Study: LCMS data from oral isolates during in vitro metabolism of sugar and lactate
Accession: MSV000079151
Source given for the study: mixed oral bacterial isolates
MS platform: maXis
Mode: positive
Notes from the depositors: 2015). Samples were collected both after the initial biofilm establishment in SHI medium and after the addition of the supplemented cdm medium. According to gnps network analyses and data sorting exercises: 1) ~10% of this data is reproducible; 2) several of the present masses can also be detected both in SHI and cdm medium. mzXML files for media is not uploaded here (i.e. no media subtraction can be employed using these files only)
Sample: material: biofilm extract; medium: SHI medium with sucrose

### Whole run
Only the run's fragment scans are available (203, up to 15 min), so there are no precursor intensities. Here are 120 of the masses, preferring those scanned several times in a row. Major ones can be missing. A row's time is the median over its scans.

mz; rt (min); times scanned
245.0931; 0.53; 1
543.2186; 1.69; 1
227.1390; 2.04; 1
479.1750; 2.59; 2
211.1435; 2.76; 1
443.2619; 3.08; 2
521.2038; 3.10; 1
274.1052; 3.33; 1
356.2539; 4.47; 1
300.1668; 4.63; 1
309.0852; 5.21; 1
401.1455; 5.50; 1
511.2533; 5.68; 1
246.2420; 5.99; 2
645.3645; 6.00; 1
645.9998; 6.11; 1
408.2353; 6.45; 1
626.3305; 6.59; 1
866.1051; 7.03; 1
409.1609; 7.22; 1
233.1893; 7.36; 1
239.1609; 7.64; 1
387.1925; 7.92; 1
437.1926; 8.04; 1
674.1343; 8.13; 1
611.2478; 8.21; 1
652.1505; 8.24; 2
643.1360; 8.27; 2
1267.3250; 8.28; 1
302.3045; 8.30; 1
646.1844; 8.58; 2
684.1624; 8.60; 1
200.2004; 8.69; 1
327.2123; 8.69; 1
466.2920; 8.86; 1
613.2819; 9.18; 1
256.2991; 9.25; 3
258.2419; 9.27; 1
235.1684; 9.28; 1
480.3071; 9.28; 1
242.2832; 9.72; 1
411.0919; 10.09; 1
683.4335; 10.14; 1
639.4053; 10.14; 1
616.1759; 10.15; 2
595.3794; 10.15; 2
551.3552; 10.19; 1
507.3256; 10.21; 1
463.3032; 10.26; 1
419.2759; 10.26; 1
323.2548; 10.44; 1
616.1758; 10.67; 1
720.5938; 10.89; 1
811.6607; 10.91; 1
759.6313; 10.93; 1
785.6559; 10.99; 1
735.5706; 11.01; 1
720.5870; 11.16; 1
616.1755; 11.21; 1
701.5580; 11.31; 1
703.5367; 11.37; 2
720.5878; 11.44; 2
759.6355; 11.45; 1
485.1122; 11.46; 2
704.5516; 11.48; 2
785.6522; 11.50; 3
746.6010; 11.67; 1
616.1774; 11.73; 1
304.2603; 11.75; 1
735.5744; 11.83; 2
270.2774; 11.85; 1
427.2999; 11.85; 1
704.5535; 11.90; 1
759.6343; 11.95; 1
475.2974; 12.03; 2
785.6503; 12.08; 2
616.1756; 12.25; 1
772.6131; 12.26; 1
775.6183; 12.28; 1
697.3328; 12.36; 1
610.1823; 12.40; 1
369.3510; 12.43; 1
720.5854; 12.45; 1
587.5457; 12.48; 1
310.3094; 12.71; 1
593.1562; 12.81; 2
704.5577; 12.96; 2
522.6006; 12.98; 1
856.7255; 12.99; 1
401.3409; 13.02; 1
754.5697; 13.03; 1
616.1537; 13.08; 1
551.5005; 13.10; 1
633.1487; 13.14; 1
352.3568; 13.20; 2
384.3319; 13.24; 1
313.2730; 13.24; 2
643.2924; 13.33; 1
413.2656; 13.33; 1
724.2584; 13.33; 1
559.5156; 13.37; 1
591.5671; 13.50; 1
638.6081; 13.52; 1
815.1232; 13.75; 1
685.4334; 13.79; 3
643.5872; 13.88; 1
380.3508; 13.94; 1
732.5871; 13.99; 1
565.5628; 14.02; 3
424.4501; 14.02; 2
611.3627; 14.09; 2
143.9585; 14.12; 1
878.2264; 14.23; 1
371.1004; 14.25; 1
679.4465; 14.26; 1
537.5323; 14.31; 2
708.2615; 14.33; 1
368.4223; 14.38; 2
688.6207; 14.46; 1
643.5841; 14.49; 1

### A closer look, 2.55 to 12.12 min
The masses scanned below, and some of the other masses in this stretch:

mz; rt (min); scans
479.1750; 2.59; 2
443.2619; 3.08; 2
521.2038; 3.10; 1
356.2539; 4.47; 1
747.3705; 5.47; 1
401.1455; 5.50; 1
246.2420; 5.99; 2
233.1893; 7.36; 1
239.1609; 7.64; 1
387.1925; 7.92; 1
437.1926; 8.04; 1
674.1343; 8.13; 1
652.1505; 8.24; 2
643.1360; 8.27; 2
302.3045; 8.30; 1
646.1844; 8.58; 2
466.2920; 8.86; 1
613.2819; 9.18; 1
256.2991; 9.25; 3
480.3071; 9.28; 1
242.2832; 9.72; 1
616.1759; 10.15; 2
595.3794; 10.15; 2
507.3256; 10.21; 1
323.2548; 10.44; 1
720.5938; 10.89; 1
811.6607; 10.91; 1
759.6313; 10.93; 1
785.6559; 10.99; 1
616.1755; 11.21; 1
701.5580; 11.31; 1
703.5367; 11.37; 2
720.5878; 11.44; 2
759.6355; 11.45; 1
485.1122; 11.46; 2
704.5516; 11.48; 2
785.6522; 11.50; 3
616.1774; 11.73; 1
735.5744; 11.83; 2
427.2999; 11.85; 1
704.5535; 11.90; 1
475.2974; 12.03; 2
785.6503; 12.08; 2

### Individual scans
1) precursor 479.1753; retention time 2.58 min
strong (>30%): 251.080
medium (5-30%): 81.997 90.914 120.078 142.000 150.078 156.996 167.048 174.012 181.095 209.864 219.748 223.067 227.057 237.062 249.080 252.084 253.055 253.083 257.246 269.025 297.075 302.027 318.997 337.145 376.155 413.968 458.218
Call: C20H32N4NaO4S2+; most likely C10H16N2O2S as [2M+Na]+. No structure assigned. This ion alone may not settle the call.

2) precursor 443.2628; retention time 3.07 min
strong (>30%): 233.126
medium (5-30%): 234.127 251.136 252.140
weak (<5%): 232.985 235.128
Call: Ion formula C22H36N4NaO4+; adduct and structure open.

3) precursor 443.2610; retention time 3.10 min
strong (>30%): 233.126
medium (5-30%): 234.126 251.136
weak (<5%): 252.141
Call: Ion formula C22H36N4NaO4+; adduct and structure open.

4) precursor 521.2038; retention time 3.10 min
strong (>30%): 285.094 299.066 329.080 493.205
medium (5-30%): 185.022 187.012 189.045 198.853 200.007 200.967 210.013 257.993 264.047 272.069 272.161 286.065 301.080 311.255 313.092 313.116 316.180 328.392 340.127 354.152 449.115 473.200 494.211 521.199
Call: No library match. No formula scored well. Losses from the precursor: CO to 493.205, CH4S to 473.200.

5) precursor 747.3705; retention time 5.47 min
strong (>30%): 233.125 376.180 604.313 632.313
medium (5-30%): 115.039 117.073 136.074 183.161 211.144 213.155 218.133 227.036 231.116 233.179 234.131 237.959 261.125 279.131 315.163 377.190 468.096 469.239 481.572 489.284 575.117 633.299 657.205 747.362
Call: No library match. No formula scored well.

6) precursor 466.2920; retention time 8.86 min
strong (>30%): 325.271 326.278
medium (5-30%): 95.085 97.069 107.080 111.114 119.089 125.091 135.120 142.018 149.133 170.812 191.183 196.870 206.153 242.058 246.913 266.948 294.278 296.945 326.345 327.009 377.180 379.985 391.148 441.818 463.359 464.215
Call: LPE 17:1, C22H44NO7P, [M+H]+; lysophosphatidylethanolamine by its class-specific fragments.
Fragment ions: m/z 95.085 C7H11+ | m/z 149.133 C11H17+ | m/z 206.153 C13H20NO+ | m/z 294.278 C19H36NO+ | m/z 325.271 C20H37O3+ | m/z 326.345 C21H44NO+

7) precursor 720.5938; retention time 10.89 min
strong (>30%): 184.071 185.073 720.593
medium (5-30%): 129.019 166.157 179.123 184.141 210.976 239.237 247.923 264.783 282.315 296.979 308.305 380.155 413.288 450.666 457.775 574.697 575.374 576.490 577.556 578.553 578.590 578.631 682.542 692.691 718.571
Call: Level 3: PC O-32:0 | C40H82NO7P | [M+H]+.
Fragment ions: m/z 129.019 C5H5O4+ | m/z 166.157 C11H20N+ | m/z 239.237 C16H31O+ | m/z 282.315 C19H40N+ | m/z 577.556 C38H73O3+ | m/z 578.553 C37H72NO3+ | m/z 578.590 C38H76NO2+ | m/z 720.593 C40H83NO7P+ precursor

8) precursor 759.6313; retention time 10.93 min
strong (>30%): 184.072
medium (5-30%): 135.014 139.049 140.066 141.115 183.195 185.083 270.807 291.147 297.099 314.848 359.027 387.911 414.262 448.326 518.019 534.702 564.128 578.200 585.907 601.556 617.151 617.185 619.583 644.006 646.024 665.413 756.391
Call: Tentatively the lipid SM 38:1;O2 (C43H87N2O6P, [M+H]+). A better scan would help confirm this.
Fragment ions: m/z 139.049 C6H7N2O2+ | m/z 184.072 C5H15NO4P+

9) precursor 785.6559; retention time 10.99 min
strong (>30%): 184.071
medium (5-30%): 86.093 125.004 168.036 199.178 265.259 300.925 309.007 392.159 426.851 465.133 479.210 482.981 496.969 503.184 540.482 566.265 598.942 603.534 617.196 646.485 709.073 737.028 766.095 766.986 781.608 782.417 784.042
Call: [M+H]+ of SM 40:2;O2, C45H89N2O6P (rule-based lipid annotation).
Fragment ions: m/z 184.071 C5H15NO4P+ | m/z 199.178 C11H23N2O+

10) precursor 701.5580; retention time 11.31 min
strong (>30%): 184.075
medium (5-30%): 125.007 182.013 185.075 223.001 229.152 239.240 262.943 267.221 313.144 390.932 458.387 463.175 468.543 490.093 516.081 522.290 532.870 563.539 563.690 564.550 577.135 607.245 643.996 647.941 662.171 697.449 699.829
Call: SM 34:2;O2, C39H77N2O6P, [M+H]+; sphingomyelin by its class-specific fragments. Only the total of carbons and double bonds is known.
Fragment ions: m/z 229.152 C11H21N2O3+

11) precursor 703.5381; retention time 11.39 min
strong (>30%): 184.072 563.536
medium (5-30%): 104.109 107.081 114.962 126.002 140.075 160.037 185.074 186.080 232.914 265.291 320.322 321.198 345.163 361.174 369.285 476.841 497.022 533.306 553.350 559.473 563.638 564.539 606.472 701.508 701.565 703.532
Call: C38H76N2O7P+; most likely C38H75N2O7P as [M+H]+. No structure assigned. A better scan would help confirm this.
Fragment ions: m/z 107.081 C3H11N2O2+ | m/z 160.037 C2H11NO5P+ | m/z 184.072 C5H15NO4P+ | m/z 265.291 C19H37+ | m/z 369.285 C17H42N2O4P+ | m/z 703.532 C38H76N2O7P+ precursor

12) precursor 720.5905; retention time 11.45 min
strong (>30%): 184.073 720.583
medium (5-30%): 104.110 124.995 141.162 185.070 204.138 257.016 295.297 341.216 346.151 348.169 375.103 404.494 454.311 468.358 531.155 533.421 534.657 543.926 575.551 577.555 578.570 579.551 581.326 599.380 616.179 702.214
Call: ether phosphatidylcholine; PC O-32:0; C40H82NO7P; [M+H]+. Only the total of carbons and double bonds is known.
Fragment ions: m/z 141.162 C10H21+ | m/z 204.138 C13H18NO+ | m/z 295.297 C20H39O+ | m/z 575.551 C35H76O3P+ | m/z 577.555 C38H73O3+ | m/z 720.583 C40H83NO7P+ precursor

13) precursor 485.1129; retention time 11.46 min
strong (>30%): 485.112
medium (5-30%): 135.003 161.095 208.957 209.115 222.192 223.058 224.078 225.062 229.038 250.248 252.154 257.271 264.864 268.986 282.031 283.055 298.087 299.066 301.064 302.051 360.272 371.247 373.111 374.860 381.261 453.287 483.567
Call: Ion formula probably C23H21F3N2NaO3S+. This ion alone may not settle the call.

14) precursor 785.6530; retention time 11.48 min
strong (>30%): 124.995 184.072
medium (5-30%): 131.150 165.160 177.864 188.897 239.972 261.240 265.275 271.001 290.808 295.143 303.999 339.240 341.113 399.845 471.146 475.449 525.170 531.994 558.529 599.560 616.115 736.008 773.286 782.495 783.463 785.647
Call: SM 40:2;O2, C45H89N2O6P, [M+H]+; sphingomyelin by its class-specific fragments.
Fragment ions: m/z 184.072 C5H15NO4P+ | m/z 261.240 C15H33O3+ | m/z 785.647 C45H90N2O6P+ precursor

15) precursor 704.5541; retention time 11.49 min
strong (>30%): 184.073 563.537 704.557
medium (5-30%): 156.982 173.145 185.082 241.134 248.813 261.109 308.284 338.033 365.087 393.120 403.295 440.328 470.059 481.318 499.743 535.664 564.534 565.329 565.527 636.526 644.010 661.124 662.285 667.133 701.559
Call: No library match. Formula candidates: C39H79NO7P+ 0.09. Losses from the precursor: C2H8NO4P to 563.537.

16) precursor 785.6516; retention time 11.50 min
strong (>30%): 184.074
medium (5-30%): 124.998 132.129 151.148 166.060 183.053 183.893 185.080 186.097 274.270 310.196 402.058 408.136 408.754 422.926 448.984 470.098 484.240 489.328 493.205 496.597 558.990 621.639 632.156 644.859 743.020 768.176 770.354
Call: Fragments are those of a sphingomyelin. Mass fits SM 40:2;O2, C45H89N2O6P, as [M+H]+.
Fragment ions: m/z 151.148 C11H19+ | m/z 489.328 C26H50O6P+

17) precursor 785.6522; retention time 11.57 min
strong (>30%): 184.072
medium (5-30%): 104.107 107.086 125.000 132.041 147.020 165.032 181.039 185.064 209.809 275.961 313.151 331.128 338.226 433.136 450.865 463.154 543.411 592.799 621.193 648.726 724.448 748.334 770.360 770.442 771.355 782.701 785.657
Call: Level 3: SM 40:2;O2 | C45H89N2O6P | [M+H]+.
Fragment ions: m/z 104.107 C5H14NO+ | m/z 107.086 C8H11+ | m/z 125.000 C2H6O4P+ | m/z 184.072 C5H15NO4P+ | m/z 543.411 C31H60O5P+ | m/z 785.657 C45H90N2O6P+ precursor

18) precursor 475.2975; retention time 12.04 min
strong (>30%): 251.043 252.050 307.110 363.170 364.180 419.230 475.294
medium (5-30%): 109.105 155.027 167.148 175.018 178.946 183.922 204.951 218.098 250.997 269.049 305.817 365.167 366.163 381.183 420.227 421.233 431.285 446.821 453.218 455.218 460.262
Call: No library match. Formula candidates: C30H39N2O3+ 0.19. Losses from the precursor: C4H8 to 419.230.

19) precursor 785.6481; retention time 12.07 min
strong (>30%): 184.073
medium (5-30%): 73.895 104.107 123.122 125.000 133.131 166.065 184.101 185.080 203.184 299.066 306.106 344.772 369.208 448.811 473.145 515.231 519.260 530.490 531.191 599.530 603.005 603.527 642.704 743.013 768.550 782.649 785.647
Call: C45H90N2O6P+; most likely C45H89N2O6P as [M+H]+. No structure assigned. A better scan would help confirm this.
Fragment ions: m/z 104.107 C5H14NO+ | m/z 125.000 C2H6O4P+ | m/z 166.065 C12H8N+ | m/z 184.073 C5H15NO4P+ | m/z 530.490 C35H64NO2+ | m/z 785.647 C45H90N2O6P+ precursor

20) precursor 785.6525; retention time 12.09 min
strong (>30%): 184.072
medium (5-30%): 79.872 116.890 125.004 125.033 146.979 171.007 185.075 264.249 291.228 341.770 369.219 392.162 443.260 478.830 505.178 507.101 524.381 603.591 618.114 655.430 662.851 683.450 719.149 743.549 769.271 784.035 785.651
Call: C45H90N2O6P+; most likely C45H89N2O6P as [M+H]+. No structure assigned.
Fragment ions: m/z 125.033 C5H5N2O2+ | m/z 184.072 C5H15NO4P+ | m/z 785.651 C45H90N2O6P+ precursor

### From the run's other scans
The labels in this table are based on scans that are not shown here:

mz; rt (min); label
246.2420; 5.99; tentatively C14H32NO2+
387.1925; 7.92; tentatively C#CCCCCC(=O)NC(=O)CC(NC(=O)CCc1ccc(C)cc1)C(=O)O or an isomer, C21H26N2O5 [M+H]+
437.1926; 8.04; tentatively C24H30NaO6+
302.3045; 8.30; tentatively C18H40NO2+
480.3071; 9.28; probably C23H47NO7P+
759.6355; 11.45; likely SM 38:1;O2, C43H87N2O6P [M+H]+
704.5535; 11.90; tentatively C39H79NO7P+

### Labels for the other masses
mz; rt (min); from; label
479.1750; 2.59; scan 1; probably C10H16N2O2S [2M+Na]+
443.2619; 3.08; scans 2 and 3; C22H36N4NaO4+
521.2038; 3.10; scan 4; unassigned
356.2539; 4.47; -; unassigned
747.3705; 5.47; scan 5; unassigned
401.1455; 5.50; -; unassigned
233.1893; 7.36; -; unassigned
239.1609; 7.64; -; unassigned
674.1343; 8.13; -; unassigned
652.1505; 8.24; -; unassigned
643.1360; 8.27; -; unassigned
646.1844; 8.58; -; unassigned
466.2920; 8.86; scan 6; LPE 17:1, C22H44NO7P [M+H]+
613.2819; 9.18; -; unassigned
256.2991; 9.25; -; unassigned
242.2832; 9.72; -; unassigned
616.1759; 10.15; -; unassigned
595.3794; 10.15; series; probably a PEG-type polymer or detergent, in a series with steps of C2H4O
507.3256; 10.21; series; probably a PEG-type polymer or detergent, in a series with steps of C2H4O
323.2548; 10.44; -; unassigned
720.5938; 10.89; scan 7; PC O-32:0, C40H82NO7P [M+H]+
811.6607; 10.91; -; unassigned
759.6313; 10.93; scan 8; tentatively SM 38:1;O2, C43H87N2O6P [M+H]+
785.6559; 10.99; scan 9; SM 40:2;O2, C45H89N2O6P [M+H]+
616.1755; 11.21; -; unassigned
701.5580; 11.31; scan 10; SM 34:2;O2, C39H77N2O6P [M+H]+
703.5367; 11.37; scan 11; probably C38H75N2O7P [M+H]+
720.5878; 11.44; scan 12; PC O-32:0, C40H82NO7P [M+H]+
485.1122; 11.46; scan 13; tentatively C23H21F3N2NaO3S+
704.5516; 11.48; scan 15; unassigned
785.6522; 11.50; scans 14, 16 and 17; SM 40:2;O2, C45H89N2O6P [M+H]+
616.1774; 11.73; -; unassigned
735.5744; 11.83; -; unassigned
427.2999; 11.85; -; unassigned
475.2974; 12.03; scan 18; unassigned
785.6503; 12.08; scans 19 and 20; probably C45H89N2O6P [M+H]+